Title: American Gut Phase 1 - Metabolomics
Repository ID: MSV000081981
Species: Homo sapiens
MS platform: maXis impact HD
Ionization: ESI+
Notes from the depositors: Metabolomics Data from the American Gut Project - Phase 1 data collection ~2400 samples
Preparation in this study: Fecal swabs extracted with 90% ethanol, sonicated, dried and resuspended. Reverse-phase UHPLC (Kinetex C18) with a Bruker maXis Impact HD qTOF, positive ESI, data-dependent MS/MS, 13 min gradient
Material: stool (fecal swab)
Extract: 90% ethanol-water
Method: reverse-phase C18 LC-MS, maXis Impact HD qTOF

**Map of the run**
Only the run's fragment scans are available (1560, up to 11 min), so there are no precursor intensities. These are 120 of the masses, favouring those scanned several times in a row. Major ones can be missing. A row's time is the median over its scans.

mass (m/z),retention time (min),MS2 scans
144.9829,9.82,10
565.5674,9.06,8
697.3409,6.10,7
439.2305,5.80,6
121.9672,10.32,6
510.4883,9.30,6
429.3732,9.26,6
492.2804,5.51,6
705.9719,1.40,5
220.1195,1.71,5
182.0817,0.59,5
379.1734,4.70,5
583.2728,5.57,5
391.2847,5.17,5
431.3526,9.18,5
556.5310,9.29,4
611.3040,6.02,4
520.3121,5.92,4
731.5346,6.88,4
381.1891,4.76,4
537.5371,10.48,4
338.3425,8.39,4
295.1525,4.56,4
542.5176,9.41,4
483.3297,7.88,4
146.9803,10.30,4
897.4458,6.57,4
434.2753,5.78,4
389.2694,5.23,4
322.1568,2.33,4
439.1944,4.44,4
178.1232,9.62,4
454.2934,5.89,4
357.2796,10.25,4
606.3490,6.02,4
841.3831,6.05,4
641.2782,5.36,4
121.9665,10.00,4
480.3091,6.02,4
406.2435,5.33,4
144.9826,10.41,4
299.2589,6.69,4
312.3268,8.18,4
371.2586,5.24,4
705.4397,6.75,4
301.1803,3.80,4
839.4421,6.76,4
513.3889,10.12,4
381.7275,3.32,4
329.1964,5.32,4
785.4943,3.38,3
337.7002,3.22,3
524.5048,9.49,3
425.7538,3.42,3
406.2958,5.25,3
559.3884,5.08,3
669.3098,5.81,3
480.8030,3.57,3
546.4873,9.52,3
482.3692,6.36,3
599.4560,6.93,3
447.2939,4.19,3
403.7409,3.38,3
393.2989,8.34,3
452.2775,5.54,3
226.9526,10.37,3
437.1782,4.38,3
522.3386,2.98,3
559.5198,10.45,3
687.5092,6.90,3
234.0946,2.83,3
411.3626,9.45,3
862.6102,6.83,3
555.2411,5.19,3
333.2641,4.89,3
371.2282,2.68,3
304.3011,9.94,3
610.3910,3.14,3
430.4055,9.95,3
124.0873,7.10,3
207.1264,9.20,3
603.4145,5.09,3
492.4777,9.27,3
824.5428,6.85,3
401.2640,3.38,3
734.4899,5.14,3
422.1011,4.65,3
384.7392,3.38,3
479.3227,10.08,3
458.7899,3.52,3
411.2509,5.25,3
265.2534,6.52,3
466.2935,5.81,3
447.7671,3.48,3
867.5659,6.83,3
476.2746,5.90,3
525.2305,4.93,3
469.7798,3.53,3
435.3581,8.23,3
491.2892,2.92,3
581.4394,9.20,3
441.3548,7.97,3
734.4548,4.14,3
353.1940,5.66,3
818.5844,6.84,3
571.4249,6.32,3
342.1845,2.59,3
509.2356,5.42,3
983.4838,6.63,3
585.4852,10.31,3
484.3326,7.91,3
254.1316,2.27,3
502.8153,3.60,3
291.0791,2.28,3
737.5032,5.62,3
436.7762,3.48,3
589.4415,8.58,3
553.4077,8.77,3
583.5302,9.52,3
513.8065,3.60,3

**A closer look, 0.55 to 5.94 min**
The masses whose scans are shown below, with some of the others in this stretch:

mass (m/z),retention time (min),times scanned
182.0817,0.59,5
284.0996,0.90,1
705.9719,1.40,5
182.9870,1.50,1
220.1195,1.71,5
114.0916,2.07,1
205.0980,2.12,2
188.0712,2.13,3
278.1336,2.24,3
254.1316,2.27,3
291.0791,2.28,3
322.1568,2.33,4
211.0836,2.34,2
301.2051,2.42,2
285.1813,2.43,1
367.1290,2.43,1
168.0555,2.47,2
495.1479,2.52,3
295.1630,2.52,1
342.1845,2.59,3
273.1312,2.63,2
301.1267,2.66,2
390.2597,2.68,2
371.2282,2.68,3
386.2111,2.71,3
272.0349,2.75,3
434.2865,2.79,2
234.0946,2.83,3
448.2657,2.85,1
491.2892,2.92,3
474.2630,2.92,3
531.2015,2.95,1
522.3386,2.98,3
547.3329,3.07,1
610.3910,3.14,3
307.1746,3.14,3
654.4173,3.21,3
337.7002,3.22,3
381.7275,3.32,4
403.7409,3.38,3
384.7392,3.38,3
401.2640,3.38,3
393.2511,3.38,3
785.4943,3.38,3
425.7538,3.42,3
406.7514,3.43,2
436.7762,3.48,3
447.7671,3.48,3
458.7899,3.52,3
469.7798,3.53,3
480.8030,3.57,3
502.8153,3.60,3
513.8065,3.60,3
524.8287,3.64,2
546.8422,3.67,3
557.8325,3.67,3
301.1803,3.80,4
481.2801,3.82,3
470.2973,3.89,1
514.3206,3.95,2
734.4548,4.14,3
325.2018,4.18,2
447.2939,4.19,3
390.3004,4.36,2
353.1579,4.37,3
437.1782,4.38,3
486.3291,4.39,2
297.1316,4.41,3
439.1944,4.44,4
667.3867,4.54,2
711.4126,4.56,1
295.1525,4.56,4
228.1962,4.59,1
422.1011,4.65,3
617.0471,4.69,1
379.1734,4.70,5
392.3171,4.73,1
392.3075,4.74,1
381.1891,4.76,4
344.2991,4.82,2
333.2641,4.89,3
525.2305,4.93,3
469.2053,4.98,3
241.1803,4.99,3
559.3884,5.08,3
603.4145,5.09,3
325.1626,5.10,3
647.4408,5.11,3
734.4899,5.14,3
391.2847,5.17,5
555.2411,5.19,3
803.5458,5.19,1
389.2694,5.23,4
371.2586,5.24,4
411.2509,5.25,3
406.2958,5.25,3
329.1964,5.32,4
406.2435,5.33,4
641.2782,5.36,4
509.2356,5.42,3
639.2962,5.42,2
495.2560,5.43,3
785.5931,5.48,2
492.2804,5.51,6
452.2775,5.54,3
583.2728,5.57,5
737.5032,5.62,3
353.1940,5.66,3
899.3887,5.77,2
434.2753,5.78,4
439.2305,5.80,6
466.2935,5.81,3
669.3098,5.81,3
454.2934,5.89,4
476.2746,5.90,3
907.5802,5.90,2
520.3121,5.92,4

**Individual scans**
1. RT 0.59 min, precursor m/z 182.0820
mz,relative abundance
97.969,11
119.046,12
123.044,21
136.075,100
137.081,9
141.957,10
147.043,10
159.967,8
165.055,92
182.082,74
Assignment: Likely Tyrosine, NC(Cc1ccc(O)cc1)C(=O)O (C9H11NO3, [M+H]+). A better scan would help confirm this.
Fragment ions:
123.044: C7H7O2+ loss of C2H5NO
136.075: C8H10NO+ tyrosine immonium
147.043: C9H7O2+ loss of H2O + NH3
165.055: C9H9O3+ loss of NH3
182.082: precursor
Structure candidates for C9H11NO3 [M+H]+, most likely first:
Tyrosine, NC(Cc1ccc(O)cc1)C(=O)O (0.79)
something else (0.21)

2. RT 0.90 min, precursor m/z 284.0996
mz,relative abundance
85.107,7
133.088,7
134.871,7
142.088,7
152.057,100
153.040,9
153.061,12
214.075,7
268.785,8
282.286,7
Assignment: Likely formula C10H13N5O5 ([M+H]+, ion C10H14N5O5+).
Fragment ions:
152.057: C5H6N5O+ loss of C5H8O4
153.040: C5H5N4O2+ loss of C5H9NO3

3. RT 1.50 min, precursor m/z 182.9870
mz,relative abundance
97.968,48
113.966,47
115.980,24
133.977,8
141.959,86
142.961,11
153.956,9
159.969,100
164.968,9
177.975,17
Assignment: Likely inorganic or metal-containing ion.

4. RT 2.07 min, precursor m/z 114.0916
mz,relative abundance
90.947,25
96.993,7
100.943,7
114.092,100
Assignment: Composition C6H12NO+; not identified further.

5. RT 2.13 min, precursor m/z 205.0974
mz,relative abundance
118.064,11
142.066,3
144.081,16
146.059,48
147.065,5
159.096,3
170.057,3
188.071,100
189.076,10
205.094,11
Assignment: [M+H]+ of Tryptophan (C11H12N2O2); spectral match. NC(Cc1c[nH]c2ccccc12)C(=O)O The isomer O=C(O)CNCc1c[nH]c2ccccc12 fits about as well. Belongs to Organoheterocyclic compounds > Indoles and derivatives.
Fragment ions:
118.064: C8H8N+ loss of C3H5NO2
144.081: C10H10N+ loss of CH3NO2
146.059: C9H8NO+ loss of C2H5NO

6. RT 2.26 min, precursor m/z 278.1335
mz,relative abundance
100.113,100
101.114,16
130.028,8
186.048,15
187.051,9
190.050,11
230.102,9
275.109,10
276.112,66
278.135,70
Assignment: By mass alone: 100.113 C6H14N+.

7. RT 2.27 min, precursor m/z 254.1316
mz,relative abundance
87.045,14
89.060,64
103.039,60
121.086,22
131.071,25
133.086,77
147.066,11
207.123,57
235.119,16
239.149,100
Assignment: Unassigned.

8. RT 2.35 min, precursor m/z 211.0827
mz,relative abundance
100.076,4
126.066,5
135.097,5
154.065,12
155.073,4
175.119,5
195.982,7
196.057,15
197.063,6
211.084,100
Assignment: Tentative composition C8H11N4O3+.

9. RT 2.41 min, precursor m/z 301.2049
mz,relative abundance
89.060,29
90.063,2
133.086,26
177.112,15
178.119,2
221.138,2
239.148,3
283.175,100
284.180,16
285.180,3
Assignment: By mass alone: 89.060 C4H9O2+. Commonly read as 89.060 (polyethylene glycol unit), though other structures fit.

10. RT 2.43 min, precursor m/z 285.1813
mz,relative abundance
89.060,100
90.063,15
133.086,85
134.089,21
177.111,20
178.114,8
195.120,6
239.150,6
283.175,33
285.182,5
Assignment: By mass alone: 89.060 C4H9O2+. Commonly read as 89.060 (polyethylene glycol unit), though other structures fit.

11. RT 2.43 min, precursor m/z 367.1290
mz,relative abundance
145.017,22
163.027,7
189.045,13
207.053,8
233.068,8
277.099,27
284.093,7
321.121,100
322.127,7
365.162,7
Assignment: Tentative composition C20H19N2O5+. A better scan would help confirm this.
Fragment ions:
321.121: C19H17N2O3+ loss of CH2O2

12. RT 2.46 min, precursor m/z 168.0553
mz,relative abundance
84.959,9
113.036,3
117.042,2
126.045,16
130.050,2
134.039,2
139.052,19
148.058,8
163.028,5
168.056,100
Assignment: Neutral losses: C2H2O to 126.045.

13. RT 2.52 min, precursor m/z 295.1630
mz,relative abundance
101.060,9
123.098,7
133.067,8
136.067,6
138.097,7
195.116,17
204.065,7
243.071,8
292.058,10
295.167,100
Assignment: Tentative composition C15H23N2O4+. A better scan would help confirm this.

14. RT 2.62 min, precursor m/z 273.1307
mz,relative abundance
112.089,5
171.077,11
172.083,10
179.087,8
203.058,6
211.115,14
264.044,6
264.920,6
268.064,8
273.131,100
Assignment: No confident match or formula.

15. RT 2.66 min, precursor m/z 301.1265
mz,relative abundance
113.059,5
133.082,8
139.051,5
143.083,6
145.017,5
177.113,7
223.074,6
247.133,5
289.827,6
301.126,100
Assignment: Tentative composition C12H22NaO7+. This ion alone may not settle the call.

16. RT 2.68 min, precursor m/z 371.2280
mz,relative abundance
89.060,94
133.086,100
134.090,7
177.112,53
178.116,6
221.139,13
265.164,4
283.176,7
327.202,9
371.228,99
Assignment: Composition C16H35O9+; not identified further.
Fragment ions:
89.060: C4H9O2+
177.112: C8H17O4+ loss of C8H18O5
221.139: C10H21O5+ loss of C6H14O4
265.164: C12H25O6+ loss of C4H10O3
283.176: C12H27O7+ loss of C4H8O2
327.202: C14H31O8+ loss of C2H4O
371.228: precursor

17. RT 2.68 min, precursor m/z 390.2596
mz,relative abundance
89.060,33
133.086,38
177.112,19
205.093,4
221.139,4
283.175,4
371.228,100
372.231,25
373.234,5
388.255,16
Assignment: By mass alone: 89.060 C4H9O2+. Commonly read as 89.060 (polyethylene glycol unit), though other structures fit.

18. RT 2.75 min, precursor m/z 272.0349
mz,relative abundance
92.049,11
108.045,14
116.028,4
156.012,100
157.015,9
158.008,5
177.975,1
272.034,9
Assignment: Likely sulfamethizole, Cc1nnc(NS(=O)(=O)c2ccc(N)cc2)s1 (C9H10N4O2S2, [M+H]+). What was isolated is the M+1 isotope of that ion.

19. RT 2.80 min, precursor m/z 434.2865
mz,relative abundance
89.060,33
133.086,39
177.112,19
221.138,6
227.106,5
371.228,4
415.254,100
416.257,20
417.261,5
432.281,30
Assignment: By mass alone: 89.060 C4H9O2+. Commonly read as 89.060 (polyethylene glycol unit), though other structures fit.

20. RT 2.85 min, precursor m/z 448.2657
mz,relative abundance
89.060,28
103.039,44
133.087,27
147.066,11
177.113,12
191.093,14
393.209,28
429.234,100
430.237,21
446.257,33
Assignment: By mass alone: 103.039 C4H7O3+, 89.060 C4H9O2+. Commonly read as 89.060 (polyethylene glycol unit), though other structures fit.

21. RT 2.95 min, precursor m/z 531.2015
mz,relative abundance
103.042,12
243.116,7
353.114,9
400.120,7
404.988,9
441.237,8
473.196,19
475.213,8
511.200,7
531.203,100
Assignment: Not annotated.

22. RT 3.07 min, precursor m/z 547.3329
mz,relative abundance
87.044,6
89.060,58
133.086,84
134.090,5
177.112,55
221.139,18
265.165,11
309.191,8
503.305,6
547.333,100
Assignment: Composition C24H51O13+; not identified further. Likely class: Organooxygen compounds.
Fragment ions:
87.044: C4H7O2+
89.060: C4H9O2+
177.112: C8H17O4+
221.139: C10H21O5+
265.165: C12H25O6+
309.191: C14H29O7+
503.305: C22H47O12+ loss of C2H4O
547.333: precursor

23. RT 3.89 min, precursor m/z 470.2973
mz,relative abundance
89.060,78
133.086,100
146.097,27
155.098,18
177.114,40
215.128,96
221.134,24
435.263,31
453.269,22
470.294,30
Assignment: Composition C21H44NO10+; not identified further.
Fragment ions:
89.060: C4H9O2+
177.114: C11H15NO+•
215.128: C11H19O4+
453.269: C21H41O10+ loss of NH3
470.294: precursor

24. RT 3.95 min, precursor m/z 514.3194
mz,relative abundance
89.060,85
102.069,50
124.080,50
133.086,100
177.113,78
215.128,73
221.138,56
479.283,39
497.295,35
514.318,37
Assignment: Composition C23H48NO11+; not identified further.
Fragment ions:
89.060: C4H9O2+
177.113: C8H17O4+
215.128: C11H19O4+
221.138: C10H21O5+
479.283: C23H43O10+ loss of H2O + NH3
497.295: C23H45O11+ loss of NH3
514.318: precursor

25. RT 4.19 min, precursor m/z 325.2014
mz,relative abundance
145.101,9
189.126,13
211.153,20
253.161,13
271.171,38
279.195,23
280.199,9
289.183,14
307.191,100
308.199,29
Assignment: Likely formula C18H28O5 ([M+H]+, ion C18H29O5+).
Fragment ions:
145.101: C11H13+ loss of C7H16O5
279.195: C17H27O3+ loss of CH2O2
307.191: C18H27O4+ loss of H2O
308.199: C18H28O4+•

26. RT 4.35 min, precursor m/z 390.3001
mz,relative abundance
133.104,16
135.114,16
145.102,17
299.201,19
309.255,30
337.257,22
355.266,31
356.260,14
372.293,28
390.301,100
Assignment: Composition C24H40NO3+; not identified further.

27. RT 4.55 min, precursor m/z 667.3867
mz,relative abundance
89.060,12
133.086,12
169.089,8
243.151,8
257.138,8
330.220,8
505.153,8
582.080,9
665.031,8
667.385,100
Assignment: Composition C30H60NaO14+; not identified further. This ion alone may not settle the call.

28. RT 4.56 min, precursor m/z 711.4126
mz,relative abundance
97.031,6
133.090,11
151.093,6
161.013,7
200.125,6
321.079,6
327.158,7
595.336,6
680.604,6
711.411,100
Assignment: Tentative composition C32H64NaO15+. This ion alone may not settle the call.

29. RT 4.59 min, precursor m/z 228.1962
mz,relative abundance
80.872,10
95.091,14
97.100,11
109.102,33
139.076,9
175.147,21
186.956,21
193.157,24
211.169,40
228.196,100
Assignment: Composition C13H26NO2+; not identified further.

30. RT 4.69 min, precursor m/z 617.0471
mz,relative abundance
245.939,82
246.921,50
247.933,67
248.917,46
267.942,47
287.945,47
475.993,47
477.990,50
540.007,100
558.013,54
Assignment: Likely inorganic or metal-containing ion. A better scan would help confirm this.

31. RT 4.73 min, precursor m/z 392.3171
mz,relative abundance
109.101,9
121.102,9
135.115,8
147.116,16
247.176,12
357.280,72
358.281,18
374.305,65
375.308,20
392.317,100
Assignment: Composition C24H42NO3+; not identified further.
Fragment ions:
109.101: C8H13+
121.102: C9H13+
147.116: C11H15+
357.280: C24H37O2+ loss of H2O + NH3
374.305: C24H40NO2+ loss of H2O
392.317: precursor

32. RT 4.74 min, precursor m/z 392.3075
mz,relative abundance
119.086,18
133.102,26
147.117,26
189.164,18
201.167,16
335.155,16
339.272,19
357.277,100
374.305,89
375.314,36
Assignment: By mass alone: 147.117 C11H15+, 119.086 C9H11+.

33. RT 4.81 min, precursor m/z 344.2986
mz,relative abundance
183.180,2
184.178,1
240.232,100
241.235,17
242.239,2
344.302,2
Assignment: Composition C19H39N2O3+; not identified further. Likely class: Carboxylic acids and derivatives. What was isolated is the M+1 isotope of that ion.

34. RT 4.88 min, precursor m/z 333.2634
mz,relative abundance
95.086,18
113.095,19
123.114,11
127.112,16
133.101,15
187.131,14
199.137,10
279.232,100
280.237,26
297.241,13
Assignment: Likely formula C18H36O5 ([M+H]+, ion C18H37O5+). Likely class: Fatty Acyls.
Fragment ions:
95.086: C7H11+
113.095: C7H13O+
127.112: C8H15O+
279.232: C18H31O2+ loss of 3 H2O
297.241: C18H33O3+ loss of 2 H2O
Structure candidates for C18H36O5 [M+H]+, most likely first:
10,11,12-trihydroxyoctadecanoic acid, CCCCCCC(O)C(O)C(O)CCCCCCCCC(=O)O (0.09)
9,11,12-trihydroxyoctadecanoic acid, CCCCCCC(O)C(O)CC(O)CCCCCCCC(=O)O (0.04)
9,10,12-trihydroxyoctadecanoic acid, CCCCCCC(O)CC(O)C(O)CCCCCCCC(=O)O (0.04)
Isophloionolic acid, O=C(O)CCCCCCCC(O)C(O)CCCCCCCCO (0.03)
something else (0.80)

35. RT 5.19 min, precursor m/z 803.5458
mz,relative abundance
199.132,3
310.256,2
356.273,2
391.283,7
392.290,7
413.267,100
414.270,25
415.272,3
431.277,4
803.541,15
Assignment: Composition C48H76NaO8+; not identified further. Likely class: Steroids and steroid derivatives.

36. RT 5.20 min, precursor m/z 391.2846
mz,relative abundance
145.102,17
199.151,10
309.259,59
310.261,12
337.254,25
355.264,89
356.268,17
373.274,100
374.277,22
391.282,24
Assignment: [M+H]+, C24H38O4, C1CC(C(C)CCC(=O)O)C2(C)C(=O)CC3C(CCC4CC(O)CCC43C)C12, 12-Ketolithocholic acid [level 2].
Fragment ions:
355.264: C24H35O2+ loss of 2 H2O
373.274: C24H37O3+ loss of H2O
391.282: precursor

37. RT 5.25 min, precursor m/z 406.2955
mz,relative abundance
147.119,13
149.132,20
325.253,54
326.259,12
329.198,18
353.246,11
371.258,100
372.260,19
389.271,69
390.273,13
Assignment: Likely formula C24H36O4 ([M+NH4]+, ion C24H40NO4+). Likely class: Steroids and steroid derivatives.
Fragment ions:
149.132: C11H17+
325.253: C23H33O+
353.246: C24H33O2+ loss of 2 H2O + NH3
371.258: C24H35O3+ loss of H2O + NH3
Structure candidates for C24H36O4 [M+NH4]+, most likely first:
3,12-Diketocholanic acid, CC(CCC(=O)O)C1CCC2C3CCC4CC(=O)CCC4(C)C3CC(=O)C12C (0.40)
3,7-Diketocholanic acid, CC(CCC(=O)O)C1CCC2C3C(=O)CC4CC(=O)CCC4(C)C3CCC12C (0.03)
something else (0.57)

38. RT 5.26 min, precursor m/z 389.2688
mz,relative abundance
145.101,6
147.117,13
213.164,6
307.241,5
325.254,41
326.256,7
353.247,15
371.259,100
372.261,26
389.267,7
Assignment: Comes out with scan 37, and together they fit one molecule, C24H36O4, as [M+NH4]+ there and [M+H]+ here. The ion is then C24H37O4+.
Fragment ions:
145.101: C11H13+
147.117: C11H15+
213.164: C16H21+ loss of C8H16O4
307.241: C23H31+
325.254: C23H33O+ loss of CH2O2 + H2O
353.247: C24H33O2+ loss of 2 H2O
371.259: C24H35O3+ loss of H2O
389.267: precursor

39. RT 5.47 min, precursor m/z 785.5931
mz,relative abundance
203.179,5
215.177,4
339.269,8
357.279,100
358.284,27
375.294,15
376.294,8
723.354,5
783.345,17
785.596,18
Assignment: Composition C48H81O8+; not identified further.
Fragment ions:
203.179: C15H23+
339.269: C24H35O+
357.279: C24H37O2+
785.596: precursor

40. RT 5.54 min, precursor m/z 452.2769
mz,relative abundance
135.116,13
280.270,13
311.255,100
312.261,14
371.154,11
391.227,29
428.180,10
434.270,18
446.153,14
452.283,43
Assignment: Fragments are those of a lysophosphatidylethanolamine. Mass fits LPE 16:1, C21H42NO7P, as [M+H]+.
Fragment ions:
135.116: C10H15+

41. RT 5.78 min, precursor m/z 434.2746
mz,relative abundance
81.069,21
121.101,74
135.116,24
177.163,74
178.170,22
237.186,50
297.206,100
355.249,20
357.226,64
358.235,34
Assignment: Likely formula C21H36O8 ([M+NH4]+, ion C21H40NO8+). Likely class: Carboxylic acids and derivatives.
Fragment ions:
81.069: C6H9+
121.101: C9H13+
135.116: C10H15+
177.163: C13H21+
297.206: C17H29O4+ loss of C4H11NO4
355.249: C20H35O5+ loss of CH5NO3
357.226: C19H33O6+ loss of C2H7NO2
Structure candidates for C21H36O8 [M+NH4]+, most likely first:
[7-acetyloxy-4,4-bis(3-acetyloxypropyl)heptyl] acetate, CC(=O)OCCCC(CCCOC(C)=O)(CCCOC(C)=O)CCCOC(C)=O (0.07)
[(2S,3S,4R)-2,3,4-triacetyloxytridecyl] acetate, CCCCCCCCCC(OC(C)=O)C(OC(C)=O)C(COC(C)=O)OC(C)=O (0.05)
something else (0.88)

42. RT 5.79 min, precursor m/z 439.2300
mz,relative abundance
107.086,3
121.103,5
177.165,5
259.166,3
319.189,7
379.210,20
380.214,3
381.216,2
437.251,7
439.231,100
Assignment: Elutes with scan 41, and together they fit one molecule, C21H36O8, as [M+NH4]+ there and [M+Na]+ here. The ion is then C21H36NaO8+.
Fragment ions:
107.086: C8H11+
259.166: C15H24NaO2+ loss of C6H12O6
319.189: C19H27O4+
439.231: precursor

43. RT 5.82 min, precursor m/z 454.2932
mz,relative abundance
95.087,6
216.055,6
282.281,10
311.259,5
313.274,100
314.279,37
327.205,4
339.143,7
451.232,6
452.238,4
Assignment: Lipid: LPE 16:0 (C21H44NO7P, [M+H]+). Branching and the place of the chain on the backbone are not determined.
Fragment ions:
311.259: C19H35O3+
313.274: C19H37O3+ loss of C2H8NO4P

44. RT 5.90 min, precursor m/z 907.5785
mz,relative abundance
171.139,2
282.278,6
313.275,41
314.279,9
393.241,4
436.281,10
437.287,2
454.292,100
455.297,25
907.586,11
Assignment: Elutes with scan 43, and together they fit one molecule, C21H44NO7P, as [M+H]+ there and [2M+H]+ here. That would make the ion C42H89N2O14P2+.
Fragment ions:
282.278: C18H36NO+
436.281: C21H43NO6P+
907.586: precursor

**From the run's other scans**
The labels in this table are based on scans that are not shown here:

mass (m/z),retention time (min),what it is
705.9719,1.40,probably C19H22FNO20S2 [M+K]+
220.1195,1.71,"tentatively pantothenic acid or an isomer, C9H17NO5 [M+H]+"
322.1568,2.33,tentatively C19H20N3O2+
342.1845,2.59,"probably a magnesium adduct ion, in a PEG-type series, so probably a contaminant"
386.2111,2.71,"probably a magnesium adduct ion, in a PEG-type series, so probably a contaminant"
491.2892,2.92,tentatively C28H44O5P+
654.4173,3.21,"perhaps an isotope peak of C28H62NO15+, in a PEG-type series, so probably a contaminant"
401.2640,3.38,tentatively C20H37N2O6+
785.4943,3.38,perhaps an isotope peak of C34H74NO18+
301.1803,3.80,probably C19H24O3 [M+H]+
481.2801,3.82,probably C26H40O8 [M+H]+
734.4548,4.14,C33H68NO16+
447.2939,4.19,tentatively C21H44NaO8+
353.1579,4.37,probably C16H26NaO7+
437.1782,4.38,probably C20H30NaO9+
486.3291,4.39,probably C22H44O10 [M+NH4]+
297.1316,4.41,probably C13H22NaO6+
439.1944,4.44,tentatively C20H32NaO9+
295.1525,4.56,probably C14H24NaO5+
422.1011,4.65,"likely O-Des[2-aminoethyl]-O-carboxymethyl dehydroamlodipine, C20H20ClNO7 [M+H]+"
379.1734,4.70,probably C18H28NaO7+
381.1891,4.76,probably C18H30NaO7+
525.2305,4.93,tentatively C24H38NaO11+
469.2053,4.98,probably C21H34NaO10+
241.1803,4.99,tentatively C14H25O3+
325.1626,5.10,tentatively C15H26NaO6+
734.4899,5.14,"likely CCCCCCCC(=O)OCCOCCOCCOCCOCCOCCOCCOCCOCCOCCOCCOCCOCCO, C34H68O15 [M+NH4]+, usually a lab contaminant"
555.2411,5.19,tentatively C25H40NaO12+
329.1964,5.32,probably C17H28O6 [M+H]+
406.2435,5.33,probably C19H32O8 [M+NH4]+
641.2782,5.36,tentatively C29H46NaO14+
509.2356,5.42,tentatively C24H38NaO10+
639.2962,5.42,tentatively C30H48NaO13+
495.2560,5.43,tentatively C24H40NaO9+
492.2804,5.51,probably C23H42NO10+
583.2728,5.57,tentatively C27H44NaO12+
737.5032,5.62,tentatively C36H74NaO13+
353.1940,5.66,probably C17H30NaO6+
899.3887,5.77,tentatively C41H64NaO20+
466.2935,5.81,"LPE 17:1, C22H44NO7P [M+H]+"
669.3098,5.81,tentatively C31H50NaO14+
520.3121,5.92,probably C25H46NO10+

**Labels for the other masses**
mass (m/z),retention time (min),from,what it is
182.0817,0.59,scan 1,"likely Tyrosine, C9H11NO3 [M+H]+"
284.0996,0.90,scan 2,probably C10H13N5O5 [M+H]+
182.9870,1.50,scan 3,probably an inorganic or metal-containing ion
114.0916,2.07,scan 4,probably C6H12NO+
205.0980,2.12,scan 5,"putatively Tryptophan or an isomer, C11H12N2O2 [M+H]+"
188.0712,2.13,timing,probably [M+H-NH3]+ of the molecule that gives 205.0980 (putatively Tryptophan or an isomer)
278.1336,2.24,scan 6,no label
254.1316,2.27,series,"probably an ethoxylated polymer, one of a series with steps of C2H4O"
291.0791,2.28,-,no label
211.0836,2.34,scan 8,tentatively C8H11N4O3+
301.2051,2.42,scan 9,no label
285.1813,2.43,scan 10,no label
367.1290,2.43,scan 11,tentatively C20H19N2O5+
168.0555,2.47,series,"probably an ethoxylated polymer, one of a series with steps of C2H4O"
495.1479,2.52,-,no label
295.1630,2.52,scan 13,tentatively C15H23N2O4+
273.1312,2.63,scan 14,no label
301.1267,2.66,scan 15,tentatively C12H22NaO7+
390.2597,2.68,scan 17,no label
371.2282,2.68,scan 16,C16H35O9+
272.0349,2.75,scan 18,perhaps an isotope peak of C9H11N4O2S2+
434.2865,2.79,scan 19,no label
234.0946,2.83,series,"probably an ethoxylated polymer, one of a series with steps of C2H4O"
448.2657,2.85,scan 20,no label
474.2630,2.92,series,"probably an ethoxylated polymer, one of a series with steps of C2H4O"
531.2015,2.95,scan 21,no label
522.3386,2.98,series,"probably an ethoxylated polymer, one of a series with steps of C2H4O"
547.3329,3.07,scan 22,C24H51O13+
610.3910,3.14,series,"probably an ethoxylated polymer, one of a series with steps of C2H4O"
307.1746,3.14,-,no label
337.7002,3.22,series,"probably an ethoxylated polymer, one of a series with steps of C2H4O"
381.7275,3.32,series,"probably an ethoxylated polymer, one of a series with steps of C2H4O"
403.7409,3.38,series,"probably an ethoxylated polymer, one of a series with steps of C2H4O"
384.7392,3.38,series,"probably an ethoxylated polymer, one of a series with steps of C2H4O"
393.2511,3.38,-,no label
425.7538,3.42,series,"probably an ethoxylated polymer, one of a series with steps of C2H4O"
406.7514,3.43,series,"probably an ethoxylated polymer, one of a series with steps of C2H4O"
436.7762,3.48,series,"probably an ethoxylated polymer, one of a series with steps of C2H4O"
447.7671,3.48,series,"probably an ethoxylated polymer, one of a series with steps of C2H4O"
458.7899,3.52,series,"probably an ethoxylated polymer, one of a series with steps of C2H4O"
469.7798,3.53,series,"probably an ethoxylated polymer, one of a series with steps of C2H4O"
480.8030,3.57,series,"probably an ethoxylated polymer, one of a series with steps of C2H4O"
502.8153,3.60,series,"probably an ethoxylated polymer, one of a series with steps of C2H4O"
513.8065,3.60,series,"probably an ethoxylated polymer, one of a series with steps of C2H4O"
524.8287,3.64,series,"probably an ethoxylated polymer, one of a series with steps of C2H4O"
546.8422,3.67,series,"probably an ethoxylated polymer, one of a series with steps of C2H4O"
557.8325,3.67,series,"probably an ethoxylated polymer, one of a series with steps of C2H4O"
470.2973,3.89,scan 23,C21H44NO10+
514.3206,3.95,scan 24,C23H48NO11+
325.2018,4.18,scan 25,probably C18H28O5 [M+H]+
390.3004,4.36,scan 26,probably C24H40NO3+
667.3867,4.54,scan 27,probably C30H60NaO14+
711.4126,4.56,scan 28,tentatively C32H64NaO15+
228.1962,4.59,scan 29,probably C13H26NO2+
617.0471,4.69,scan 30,probably an inorganic or metal-containing ion
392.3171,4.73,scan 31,C24H42NO3+
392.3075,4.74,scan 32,no label
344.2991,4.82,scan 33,perhaps an isotope peak of C19H39N2O3+
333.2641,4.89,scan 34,probably C18H36O5 [M+H]+
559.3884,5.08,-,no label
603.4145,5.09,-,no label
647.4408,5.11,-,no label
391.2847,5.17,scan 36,"putatively 12-Ketolithocholic acid, C24H38O4 [M+H]+"
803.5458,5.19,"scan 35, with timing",probably [2M+Na]+ of the molecule that gives 391.2847 (putatively 12-Ketolithocholic acid)
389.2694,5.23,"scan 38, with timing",probably [M+H]+ of the molecule that gives 406.2958 (C24H36O4)
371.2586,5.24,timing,probably [M+H-H2O]+ of the molecule that gives 406.2958 (C24H36O4)
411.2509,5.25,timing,probably [M+Na]+ of the molecule that gives 406.2958 (C24H36O4)
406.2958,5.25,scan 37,probably C24H36O4 [M+NH4]+
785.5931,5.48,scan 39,C48H81O8+
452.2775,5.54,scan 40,"LPE 16:1, C21H42NO7P [M+H]+"
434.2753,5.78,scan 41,probably C21H36O8 [M+NH4]+
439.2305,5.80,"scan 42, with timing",probably [M+Na]+ of the molecule that gives 434.2753 (C21H36O8)
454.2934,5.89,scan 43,"LPE 16:0, C21H44NO7P [M+H]+"
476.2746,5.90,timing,probably [M+Na]+ of the molecule that gives 454.2934 (LPE 16:0)
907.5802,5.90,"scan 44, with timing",probably [2M+H]+ of the molecule that gives 454.2934 (LPE 16:0)

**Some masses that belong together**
- At 2.12 min, 2 masses probably come from one molecule, putatively Tryptophan or an isomer (C11H12N2O2): 205.0980 [M+H]+ and 188.0712 [M+H-NH3]+.
- At 5.17 min, 2 masses probably come from one molecule, putatively 12-Ketolithocholic acid (C24H38O4): 391.2847 [M+H]+ and 803.5458 [2M+Na]+.
- At 5.25 min, 4 masses probably come from one molecule, C24H36O4: 406.2958 [M+NH4]+, 389.2694 [M+H]+, 411.2509 [M+Na]+ and 371.2586 [M+H-H2O]+.
- At 5.78 min, 2 masses probably come from one molecule, C21H36O8: 434.2753 [M+NH4]+ and 439.2305 [M+Na]+.
- At 5.89 min, 3 masses probably come from one molecule, LPE 16:0 (C21H44NO7P): 454.2934 [M+H]+, 476.2746 [M+Na]+ and 907.5802 [2M+H]+.